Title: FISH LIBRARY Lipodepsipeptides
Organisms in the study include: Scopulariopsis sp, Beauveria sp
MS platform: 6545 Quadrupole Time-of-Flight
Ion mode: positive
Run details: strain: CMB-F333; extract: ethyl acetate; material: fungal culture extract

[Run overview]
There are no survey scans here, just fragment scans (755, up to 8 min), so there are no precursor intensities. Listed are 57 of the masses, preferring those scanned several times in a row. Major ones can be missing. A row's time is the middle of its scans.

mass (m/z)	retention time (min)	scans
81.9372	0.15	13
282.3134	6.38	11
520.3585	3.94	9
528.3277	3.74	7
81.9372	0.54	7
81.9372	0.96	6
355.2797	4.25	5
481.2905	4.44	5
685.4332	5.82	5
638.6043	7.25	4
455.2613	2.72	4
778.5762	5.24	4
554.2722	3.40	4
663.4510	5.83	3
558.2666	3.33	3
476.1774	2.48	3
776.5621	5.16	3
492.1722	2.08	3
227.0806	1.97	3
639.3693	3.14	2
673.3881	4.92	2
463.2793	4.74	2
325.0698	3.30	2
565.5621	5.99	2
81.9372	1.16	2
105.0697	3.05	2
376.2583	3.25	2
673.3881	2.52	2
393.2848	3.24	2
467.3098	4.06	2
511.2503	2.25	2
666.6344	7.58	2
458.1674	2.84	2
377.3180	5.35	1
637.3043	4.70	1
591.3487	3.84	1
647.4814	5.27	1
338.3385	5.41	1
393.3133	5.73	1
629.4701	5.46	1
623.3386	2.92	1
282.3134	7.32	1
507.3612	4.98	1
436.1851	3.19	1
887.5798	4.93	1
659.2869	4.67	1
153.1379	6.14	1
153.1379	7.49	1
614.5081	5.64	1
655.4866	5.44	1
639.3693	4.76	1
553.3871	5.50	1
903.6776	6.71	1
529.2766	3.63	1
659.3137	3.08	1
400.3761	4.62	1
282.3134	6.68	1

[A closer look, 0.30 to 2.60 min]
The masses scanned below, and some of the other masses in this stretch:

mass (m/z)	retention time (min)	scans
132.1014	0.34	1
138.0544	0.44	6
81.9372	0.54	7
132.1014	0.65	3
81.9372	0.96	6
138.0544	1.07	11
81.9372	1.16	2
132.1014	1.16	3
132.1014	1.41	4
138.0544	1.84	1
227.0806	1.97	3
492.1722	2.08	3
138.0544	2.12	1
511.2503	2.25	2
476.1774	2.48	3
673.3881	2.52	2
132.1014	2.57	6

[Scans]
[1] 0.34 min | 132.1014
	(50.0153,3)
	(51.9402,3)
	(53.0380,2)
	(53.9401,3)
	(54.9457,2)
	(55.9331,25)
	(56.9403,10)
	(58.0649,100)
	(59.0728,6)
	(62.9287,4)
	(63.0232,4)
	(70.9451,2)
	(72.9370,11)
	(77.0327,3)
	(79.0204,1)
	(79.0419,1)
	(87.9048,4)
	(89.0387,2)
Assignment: Ion C6H14NO2+, likely [M+H]+ of C6H13NO2; structure open. Confidence 0.81.
Fragment ions: 58.0649 C3H8N+ (C3H6O2 lost)

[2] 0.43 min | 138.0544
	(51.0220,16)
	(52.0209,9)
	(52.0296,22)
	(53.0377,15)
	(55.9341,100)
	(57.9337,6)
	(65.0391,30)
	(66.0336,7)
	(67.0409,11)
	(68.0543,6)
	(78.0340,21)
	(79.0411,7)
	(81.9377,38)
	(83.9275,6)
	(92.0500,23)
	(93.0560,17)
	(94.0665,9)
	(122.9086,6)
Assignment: Ion formula C7H8NO2+; adduct and structure open. Confidence 1.00. Class: Pyridines and derivatives.
Fragment ions: 94.0665 C6H8N+ (CO2 lost) | 92.0500 C6H6N+ (CH2O2 lost) | 78.0340 C5H4N+ (C2H4O2 lost) | 66.0336 C4H4N+ (C3H4O2 lost) | 65.0391 C5H5+ (C2H3NO2 lost) | 53.0377 C4H5+ (C3H3NO2 lost) | 51.0220 C4H3+ (C3H5NO2 lost)

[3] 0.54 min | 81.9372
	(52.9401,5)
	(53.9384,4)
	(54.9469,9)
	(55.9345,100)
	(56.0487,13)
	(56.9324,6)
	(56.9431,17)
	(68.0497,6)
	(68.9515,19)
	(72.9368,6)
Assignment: Likely inorganic or metal-containing ion. Confidence 0.80.

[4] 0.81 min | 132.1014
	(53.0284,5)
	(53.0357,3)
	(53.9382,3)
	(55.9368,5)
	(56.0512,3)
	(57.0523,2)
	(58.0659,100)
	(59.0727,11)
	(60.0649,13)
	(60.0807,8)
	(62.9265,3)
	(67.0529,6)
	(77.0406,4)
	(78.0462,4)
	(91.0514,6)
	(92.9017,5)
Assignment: Ion formula C6H14NO2+; adduct and structure open. Confidence 1.00.
Fragment ions: 67.0529 C5H7+ | 60.0807 C3H10N+ (C3H4O2 lost) | 58.0659 C3H8N+ (C3H6O2 lost)
Ranked candidates: Alanine betaine, CC(C(=O)[O-])[N+](C)(C)C as [M+H]+ 0.28 | (2-methoxy-2-oxoethyl)-trimethylazanium, COC(=O)C[N+](C)(C)C as [M]+ 0.06 | Beta-alanine betaine, C[N+](C)(C)CCC(=O)[O-] as [M+H]+ 0.05 | (3-hydroxy-2-oxopropyl)-trimethylazanium, C[N+](C)(C)CC(=O)CO as [M]+ 0.03 | not listed 0.58

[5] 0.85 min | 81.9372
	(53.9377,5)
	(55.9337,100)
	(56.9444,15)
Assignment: Likely inorganic or metal-containing ion. Confidence 0.80.

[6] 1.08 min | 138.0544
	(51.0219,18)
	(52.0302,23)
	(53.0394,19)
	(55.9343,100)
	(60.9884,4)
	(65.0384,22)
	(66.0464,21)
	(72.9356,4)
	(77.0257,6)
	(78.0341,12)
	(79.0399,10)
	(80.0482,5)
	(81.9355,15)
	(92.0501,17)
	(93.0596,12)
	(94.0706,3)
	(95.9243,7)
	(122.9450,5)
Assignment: Ion formula C7H8NO2+; adduct and structure open. Confidence 1.00. Class: Pyridines and derivatives.
Fragment ions: 92.0501 C6H6N+ (CH2O2 lost) | 80.0482 C5H6N+ (C2H2O2 lost) | 78.0341 C5H4N+ (C2H4O2 lost) | 65.0384 C5H5+ (C2H3NO2 lost) | 53.0394 C4H5+ (C3H3NO2 lost) | 51.0219 C4H3+ (C3H5NO2 lost)

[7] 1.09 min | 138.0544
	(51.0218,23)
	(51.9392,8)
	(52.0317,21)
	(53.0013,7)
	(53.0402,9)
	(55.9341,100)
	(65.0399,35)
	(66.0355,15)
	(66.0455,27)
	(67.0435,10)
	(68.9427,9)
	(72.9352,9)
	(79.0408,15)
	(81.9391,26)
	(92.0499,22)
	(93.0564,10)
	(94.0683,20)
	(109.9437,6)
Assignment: Ion formula C7H8NO2+; adduct and structure open. Confidence 1.00. Class: Pyridines and derivatives.
Fragment ions: 92.0499 C6H6N+ (CH2O2 lost) | 66.0355 C4H4N+ (C3H4O2 lost) | 65.0399 C5H5+ (C2H3NO2 lost) | 53.0402 C4H5+ (C3H3NO2 lost) | 53.0013 C3HO+ (C4H7NO lost) | 51.0218 C4H3+ (C3H5NO2 lost)

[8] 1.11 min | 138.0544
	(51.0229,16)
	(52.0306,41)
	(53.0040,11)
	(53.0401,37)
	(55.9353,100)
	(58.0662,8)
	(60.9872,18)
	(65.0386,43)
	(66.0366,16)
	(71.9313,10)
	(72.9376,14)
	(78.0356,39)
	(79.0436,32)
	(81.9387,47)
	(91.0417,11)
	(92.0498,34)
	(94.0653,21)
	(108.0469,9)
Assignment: Ion formula C7H8NO2+; adduct and structure open. Much of the strong signal is not assigned to this ion.

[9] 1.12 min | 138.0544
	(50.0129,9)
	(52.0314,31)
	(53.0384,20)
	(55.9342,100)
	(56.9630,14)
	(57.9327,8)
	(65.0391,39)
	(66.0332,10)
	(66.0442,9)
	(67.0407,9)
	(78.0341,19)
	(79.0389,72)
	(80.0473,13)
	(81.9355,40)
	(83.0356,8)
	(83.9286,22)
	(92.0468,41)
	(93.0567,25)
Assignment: Ion formula C7H8NO2+; adduct and structure open. A better scan would help confirm this. Much of the strong signal is not assigned to this ion.

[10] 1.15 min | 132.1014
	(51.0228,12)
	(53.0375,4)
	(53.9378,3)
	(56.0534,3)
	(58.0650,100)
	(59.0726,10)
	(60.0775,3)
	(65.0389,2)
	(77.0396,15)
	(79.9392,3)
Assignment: Ion formula C6H14NO2+; adduct and structure open. Confidence 1.00.
Fragment ions: 58.0650 C3H8N+ (C3H6O2 lost) | 53.0375 C4H5+ | 51.0228 C4H3+
Ranked candidates: Alanine betaine, CC(C(=O)[O-])[N+](C)(C)C as [M+H]+ 0.28 | (2-methoxy-2-oxoethyl)-trimethylazanium, COC(=O)C[N+](C)(C)C as [M]+ 0.06 | Beta-alanine betaine, C[N+](C)(C)CCC(=O)[O-] as [M+H]+ 0.05 | (3-hydroxy-2-oxopropyl)-trimethylazanium, C[N+](C)(C)CC(=O)CO as [M]+ 0.03 | not listed 0.58

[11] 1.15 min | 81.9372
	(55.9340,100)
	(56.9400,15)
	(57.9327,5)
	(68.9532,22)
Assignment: Likely inorganic or metal-containing ion. Confidence 0.80.

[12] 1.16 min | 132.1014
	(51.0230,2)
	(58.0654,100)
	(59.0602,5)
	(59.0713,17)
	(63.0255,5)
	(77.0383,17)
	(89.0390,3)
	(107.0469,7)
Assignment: Ion C6H14NO2+, likely [M+H]+ of C6H13NO2; structure open. Confidence 0.86.
Fragment ions: 58.0654 C3H8N+ (C3H6O2 lost)

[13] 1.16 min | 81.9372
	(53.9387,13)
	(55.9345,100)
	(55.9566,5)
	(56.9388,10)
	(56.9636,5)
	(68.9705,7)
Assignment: Likely inorganic or metal-containing ion. Confidence 0.80.

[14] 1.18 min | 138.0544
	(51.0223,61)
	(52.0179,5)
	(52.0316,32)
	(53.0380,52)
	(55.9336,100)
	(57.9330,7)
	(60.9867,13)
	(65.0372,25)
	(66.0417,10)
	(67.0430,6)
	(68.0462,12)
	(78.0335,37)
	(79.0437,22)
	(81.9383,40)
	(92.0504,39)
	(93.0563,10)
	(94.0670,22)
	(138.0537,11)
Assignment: Ion formula C7H8NO2+; adduct and structure open. Confidence 1.00. Class: Pyridines and derivatives.
Fragment ions: 138.0537 precursor | 92.0504 C6H6N+ (CH2O2 lost) | 78.0335 C5H4N+ (C2H4O2 lost) | 65.0372 C5H5+ (C2H3NO2 lost) | 53.0380 C4H5+ (C3H3NO2 lost) | 52.0179 C3H2N+ (C4H6O2 lost) | 51.0223 C4H3+ (C3H5NO2 lost)

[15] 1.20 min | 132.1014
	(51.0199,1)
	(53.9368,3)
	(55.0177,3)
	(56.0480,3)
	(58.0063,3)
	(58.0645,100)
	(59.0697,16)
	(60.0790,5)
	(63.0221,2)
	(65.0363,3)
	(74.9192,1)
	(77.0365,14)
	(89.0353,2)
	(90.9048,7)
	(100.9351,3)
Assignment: Ion formula C6H14NO2+; adduct and structure open. A better scan would help confirm this. Confidence 0.98.
Fragment ions: 60.0790 C3H10N+ (C3H4O2 lost) | 58.0645 C3H8N+ (C3H6O2 lost)
Ranked candidates: Alanine betaine, CC(C(=O)[O-])[N+](C)(C)C as [M+H]+ 0.26 | (2-methoxy-2-oxoethyl)-trimethylazanium, COC(=O)C[N+](C)(C)C as [M]+ 0.05 | Beta-alanine betaine, C[N+](C)(C)CCC(=O)[O-] as [M+H]+ 0.04 | (3-hydroxy-2-oxopropyl)-trimethylazanium, C[N+](C)(C)CC(=O)CO as [M]+ 0.03 | not listed 0.62

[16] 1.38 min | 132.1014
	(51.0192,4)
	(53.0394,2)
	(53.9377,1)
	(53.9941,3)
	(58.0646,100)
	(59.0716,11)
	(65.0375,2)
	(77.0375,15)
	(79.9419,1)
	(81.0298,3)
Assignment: Ion C6H14NO2+, likely [M+H]+ of C6H13NO2; structure open. Confidence 0.74.
Fragment ions: 58.0646 C3H8N+ (C3H6O2 lost)
Ranked candidates: Alanine betaine, CC(C(=O)[O-])[N+](C)(C)C as [M+H]+ 0.33 | (2-methoxy-2-oxoethyl)-trimethylazanium, COC(=O)C[N+](C)(C)C as [M]+ 0.07 | Beta-alanine betaine, C[N+](C)(C)CCC(=O)[O-] as [M+H]+ 0.04 | (3-hydroxy-2-oxopropyl)-trimethylazanium, C[N+](C)(C)CC(=O)CO as [M]+ 0.04 | not listed 0.52

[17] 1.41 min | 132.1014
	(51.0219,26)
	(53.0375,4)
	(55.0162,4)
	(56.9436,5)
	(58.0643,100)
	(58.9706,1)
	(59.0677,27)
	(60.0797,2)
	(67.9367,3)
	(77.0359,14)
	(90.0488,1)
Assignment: Ion C6H14NO2+, likely [M+H]+ of C6H13NO2; structure open. Confidence 0.73.
Fragment ions: 58.0643 C3H8N+ (C3H6O2 lost) | 53.0375 C4H5+ | 51.0219 C4H3+
Ranked candidates: Alanine betaine, CC(C(=O)[O-])[N+](C)(C)C as [M+H]+ 0.33 | (2-methoxy-2-oxoethyl)-trimethylazanium, COC(=O)C[N+](C)(C)C as [M]+ 0.07 | Beta-alanine betaine, C[N+](C)(C)CCC(=O)[O-] as [M+H]+ 0.04 | (3-hydroxy-2-oxopropyl)-trimethylazanium, C[N+](C)(C)CC(=O)CO as [M]+ 0.04 | not listed 0.52

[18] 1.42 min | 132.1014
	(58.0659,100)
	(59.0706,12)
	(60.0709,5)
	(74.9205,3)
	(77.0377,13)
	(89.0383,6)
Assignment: Ion formula C6H14NO2+; adduct and structure open. A better scan would help confirm this. Confidence 0.98.
Fragment ions: 58.0659 C3H8N+ (C3H6O2 lost)
Ranked candidates: Alanine betaine, CC(C(=O)[O-])[N+](C)(C)C as [M+H]+ 0.30 | (2-methoxy-2-oxoethyl)-trimethylazanium, COC(=O)C[N+](C)(C)C as [M]+ 0.06 | Beta-alanine betaine, C[N+](C)(C)CCC(=O)[O-] as [M+H]+ 0.04 | (3-hydroxy-2-oxopropyl)-trimethylazanium, C[N+](C)(C)CC(=O)CO as [M]+ 0.03 | not listed 0.57

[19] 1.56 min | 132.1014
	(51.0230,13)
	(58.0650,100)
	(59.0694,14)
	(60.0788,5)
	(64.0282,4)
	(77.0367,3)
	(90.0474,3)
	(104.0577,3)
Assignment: [M+H]+ of C6H13NO2; a weak lead is Beta-alanine betaine, C[N+](C)(C)CCC(=O)[O-] or something close to it. Confidence 0.52. Class: Organonitrogen compounds.
Fragment ions: 60.0788 C3H10N+ (C3H4O2 lost) | 58.0650 C3H8N+ (C3H6O2 lost) | 51.0230 C4H3+

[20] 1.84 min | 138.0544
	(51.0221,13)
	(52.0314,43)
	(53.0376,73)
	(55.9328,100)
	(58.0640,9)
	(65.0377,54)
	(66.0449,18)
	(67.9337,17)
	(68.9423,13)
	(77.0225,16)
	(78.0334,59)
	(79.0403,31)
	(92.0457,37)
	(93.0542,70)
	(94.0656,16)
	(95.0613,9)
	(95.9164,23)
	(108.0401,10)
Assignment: Ion formula C7H8NO2+; adduct and structure open. Confidence 1.00. Class: Pyridines and derivatives.
Fragment ions: 94.0656 C6H8N+ (CO2 lost) | 78.0334 C5H4N+ (C2H4O2 lost) | 65.0377 C5H5+ (C2H3NO2 lost) | 53.0376 C4H5+ (C3H3NO2 lost) | 51.0221 C4H3+ (C3H5NO2 lost)

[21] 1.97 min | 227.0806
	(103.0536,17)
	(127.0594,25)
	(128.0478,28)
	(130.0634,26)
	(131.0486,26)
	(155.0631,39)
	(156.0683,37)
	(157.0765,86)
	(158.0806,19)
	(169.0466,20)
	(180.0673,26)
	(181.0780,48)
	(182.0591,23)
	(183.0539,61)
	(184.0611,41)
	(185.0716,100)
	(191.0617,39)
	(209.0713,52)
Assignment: Ion C13H11N2O2+, likely [M+H]+ of C13H10N2O2; structure open. A better scan would help confirm this. Confidence 0.76.
Fragment ions: 209.0713 C13H9N2O+ (H2O lost) | 191.0617 C13H7N2+ (2 H2O lost) | 185.0716 C11H9N2O+ (C2H2O lost) | 183.0539 C11H7N2O+ (C2H4O lost) | 182.0591 C12H8NO+ (CH3NO lost) | 157.0765 C10H9N2+ (C3H2O2 lost) | 131.0486 C9H7O+ (C4H4N2O lost) | 130.0634 C9H8N+ (C4H3NO2 lost) | 128.0478 C9H6N+ (C4H5NO2 lost) | 103.0536 C8H7+

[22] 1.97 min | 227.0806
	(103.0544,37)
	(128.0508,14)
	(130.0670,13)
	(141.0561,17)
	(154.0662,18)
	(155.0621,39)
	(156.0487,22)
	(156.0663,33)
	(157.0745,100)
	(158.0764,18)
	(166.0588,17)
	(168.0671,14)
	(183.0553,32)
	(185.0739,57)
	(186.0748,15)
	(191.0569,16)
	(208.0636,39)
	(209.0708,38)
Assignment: Ion C13H11N2O2+, likely [M+H]+ of C13H10N2O2; structure open. A better scan would help confirm this. Confidence 0.76.
Fragment ions: 209.0708 C13H9N2O+ (H2O lost) | 183.0553 C11H7N2O+ (C2H4O lost) | 157.0745 C10H9N2+ (C3H2O2 lost) | 154.0662 C11H8N+ (C2H3NO2 lost) | 128.0508 C9H6N+ (C4H5NO2 lost) | 103.0544 C8H7+

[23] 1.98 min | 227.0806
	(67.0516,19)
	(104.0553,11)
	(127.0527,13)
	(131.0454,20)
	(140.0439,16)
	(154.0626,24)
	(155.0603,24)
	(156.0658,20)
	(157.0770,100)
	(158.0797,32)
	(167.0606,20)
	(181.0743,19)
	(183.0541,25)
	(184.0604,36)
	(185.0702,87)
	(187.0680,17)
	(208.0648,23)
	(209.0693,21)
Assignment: Ion C13H11N2O2+, likely [M+H]+ of C13H10N2O2; structure open. Confidence 0.81.
Fragment ions: 209.0693 C13H9N2O+ (H2O lost) | 185.0702 C11H9N2O+ (C2H2O lost) | 183.0541 C11H7N2O+ (C2H4O lost) | 181.0743 C12H9N2+ (CH2O2 lost) | 167.0606 C11H7N2+ (C2H4O2 lost) | 157.0770 C10H9N2+ (C3H2O2 lost) | 155.0603 C10H7N2+ (C3H4O2 lost) | 127.0527 C10H7+

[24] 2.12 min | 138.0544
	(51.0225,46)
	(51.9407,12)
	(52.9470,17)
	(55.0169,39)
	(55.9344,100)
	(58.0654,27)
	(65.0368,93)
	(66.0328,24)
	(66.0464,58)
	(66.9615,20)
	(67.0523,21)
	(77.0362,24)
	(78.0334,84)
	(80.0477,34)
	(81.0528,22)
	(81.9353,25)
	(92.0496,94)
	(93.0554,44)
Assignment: Ion formula C7H8NO2+; adduct and structure open. Confidence 1.00. Class: Pyridines and derivatives.
Fragment ions: 92.0496 C6H6N+ (CH2O2 lost) | 80.0477 C5H6N+ (C2H2O2 lost) | 78.0334 C5H4N+ (C2H4O2 lost) | 66.0328 C4H4N+ (C3H4O2 lost) | 65.0368 C5H5+ (C2H3NO2 lost) | 55.0169 C3H3O+ (C4H5NO lost) | 51.0225 C4H3+ (C3H5NO2 lost)

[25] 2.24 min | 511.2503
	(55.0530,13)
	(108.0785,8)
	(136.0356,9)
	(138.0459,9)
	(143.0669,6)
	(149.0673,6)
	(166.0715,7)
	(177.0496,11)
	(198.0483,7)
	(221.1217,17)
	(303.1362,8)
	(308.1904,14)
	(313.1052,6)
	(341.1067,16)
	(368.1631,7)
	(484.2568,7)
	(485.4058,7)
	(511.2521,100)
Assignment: Small ions: 55.0530 C4H7+.

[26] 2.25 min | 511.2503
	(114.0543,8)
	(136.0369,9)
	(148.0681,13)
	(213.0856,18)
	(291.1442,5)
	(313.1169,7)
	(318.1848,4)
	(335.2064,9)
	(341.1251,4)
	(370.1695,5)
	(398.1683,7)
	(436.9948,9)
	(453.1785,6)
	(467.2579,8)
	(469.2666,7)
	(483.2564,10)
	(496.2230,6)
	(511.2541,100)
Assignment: Losses from the precursor: CO to 483.2564, CO2 to 467.2579.

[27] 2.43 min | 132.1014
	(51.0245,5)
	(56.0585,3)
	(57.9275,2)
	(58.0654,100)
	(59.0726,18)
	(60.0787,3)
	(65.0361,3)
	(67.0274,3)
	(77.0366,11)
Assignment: Ion C6H14NO2+, likely [M+H]+ of C6H13NO2; structure open. Confidence 0.74.
Fragment ions: 58.0654 C3H8N+ (C3H6O2 lost) | 51.0245 C4H3+
Ranked candidates: Alanine betaine, CC(C(=O)[O-])[N+](C)(C)C as [M+H]+ 0.33 | (2-methoxy-2-oxoethyl)-trimethylazanium, COC(=O)C[N+](C)(C)C as [M]+ 0.07 | Beta-alanine betaine, C[N+](C)(C)CCC(=O)[O-] as [M+H]+ 0.04 | (3-hydroxy-2-oxopropyl)-trimethylazanium, C[N+](C)(C)CC(=O)CO as [M]+ 0.04 | not listed 0.52

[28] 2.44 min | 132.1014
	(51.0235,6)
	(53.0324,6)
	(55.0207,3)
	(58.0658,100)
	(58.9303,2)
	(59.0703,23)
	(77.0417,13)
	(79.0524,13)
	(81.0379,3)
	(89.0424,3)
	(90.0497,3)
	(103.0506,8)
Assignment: Ion formula C6H14NO2+; adduct and structure open. A better scan would help confirm this. Confidence 0.98.
Fragment ions: 79.0524 C6H7+ (2 H2O + NH3 lost) | 58.0658 C3H8N+ (C3H6O2 lost) | 51.0235 C4H3+
Ranked candidates: Alanine betaine, CC(C(=O)[O-])[N+](C)(C)C as [M+H]+ 0.26 | (2-methoxy-2-oxoethyl)-trimethylazanium, COC(=O)C[N+](C)(C)C as [M]+ 0.05 | Beta-alanine betaine, C[N+](C)(C)CCC(=O)[O-] as [M+H]+ 0.04 | (3-hydroxy-2-oxopropyl)-trimethylazanium, C[N+](C)(C)CC(=O)CO as [M]+ 0.03 | not listed 0.62

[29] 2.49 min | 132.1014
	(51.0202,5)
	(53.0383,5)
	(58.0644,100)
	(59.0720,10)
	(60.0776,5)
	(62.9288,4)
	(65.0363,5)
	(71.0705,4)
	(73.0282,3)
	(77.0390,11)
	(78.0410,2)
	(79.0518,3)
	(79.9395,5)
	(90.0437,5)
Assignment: Ion formula C6H14NO2+; adduct and structure open. A better scan would help confirm this. Confidence 0.98.
Fragment ions: 58.0644 C3H8N+ (C3H6O2 lost) | 53.0383 C4H5+
Ranked candidates: Alanine betaine, CC(C(=O)[O-])[N+](C)(C)C as [M+H]+ 0.30 | (2-methoxy-2-oxoethyl)-trimethylazanium, COC(=O)C[N+](C)(C)C as [M]+ 0.06 | Beta-alanine betaine, C[N+](C)(C)CCC(=O)[O-] as [M+H]+ 0.04 | (3-hydroxy-2-oxopropyl)-trimethylazanium, C[N+](C)(C)CC(=O)CO as [M]+ 0.03 | not listed 0.57

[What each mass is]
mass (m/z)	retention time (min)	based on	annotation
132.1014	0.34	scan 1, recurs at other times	probably C6H13NO2 [M+H]+ (perhaps background, or a peak's tail)
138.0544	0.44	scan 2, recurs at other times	C7H8NO2+ (perhaps background, or a peak's tail)
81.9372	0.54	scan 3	probably an inorganic or metal-containing ion
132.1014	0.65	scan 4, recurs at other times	C6H14NO2+ (perhaps background, or a peak's tail)
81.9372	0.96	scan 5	probably an inorganic or metal-containing ion
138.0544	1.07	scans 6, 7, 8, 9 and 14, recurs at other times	C7H8NO2+ (perhaps background, or a peak's tail)
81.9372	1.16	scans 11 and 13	probably an inorganic or metal-containing ion
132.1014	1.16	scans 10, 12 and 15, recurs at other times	probably C6H13NO2 [M+H]+ (perhaps background, or a peak's tail)
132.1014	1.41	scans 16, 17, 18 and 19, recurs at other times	tentatively Beta-alanine betaine or an isomer, C6H13NO2 [M+H]+ (perhaps background, or a peak's tail)
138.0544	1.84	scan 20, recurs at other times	C7H8NO2+ (perhaps background, or a peak's tail)
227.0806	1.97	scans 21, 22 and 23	probably C13H10N2O2 [M+H]+
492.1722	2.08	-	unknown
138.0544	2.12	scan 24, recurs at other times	C7H8NO2+ (perhaps background, or a peak's tail)
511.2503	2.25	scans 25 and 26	unknown
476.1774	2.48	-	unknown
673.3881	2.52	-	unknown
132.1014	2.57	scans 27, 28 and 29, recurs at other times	probably C6H13NO2 [M+H]+ (perhaps background, or a peak's tail)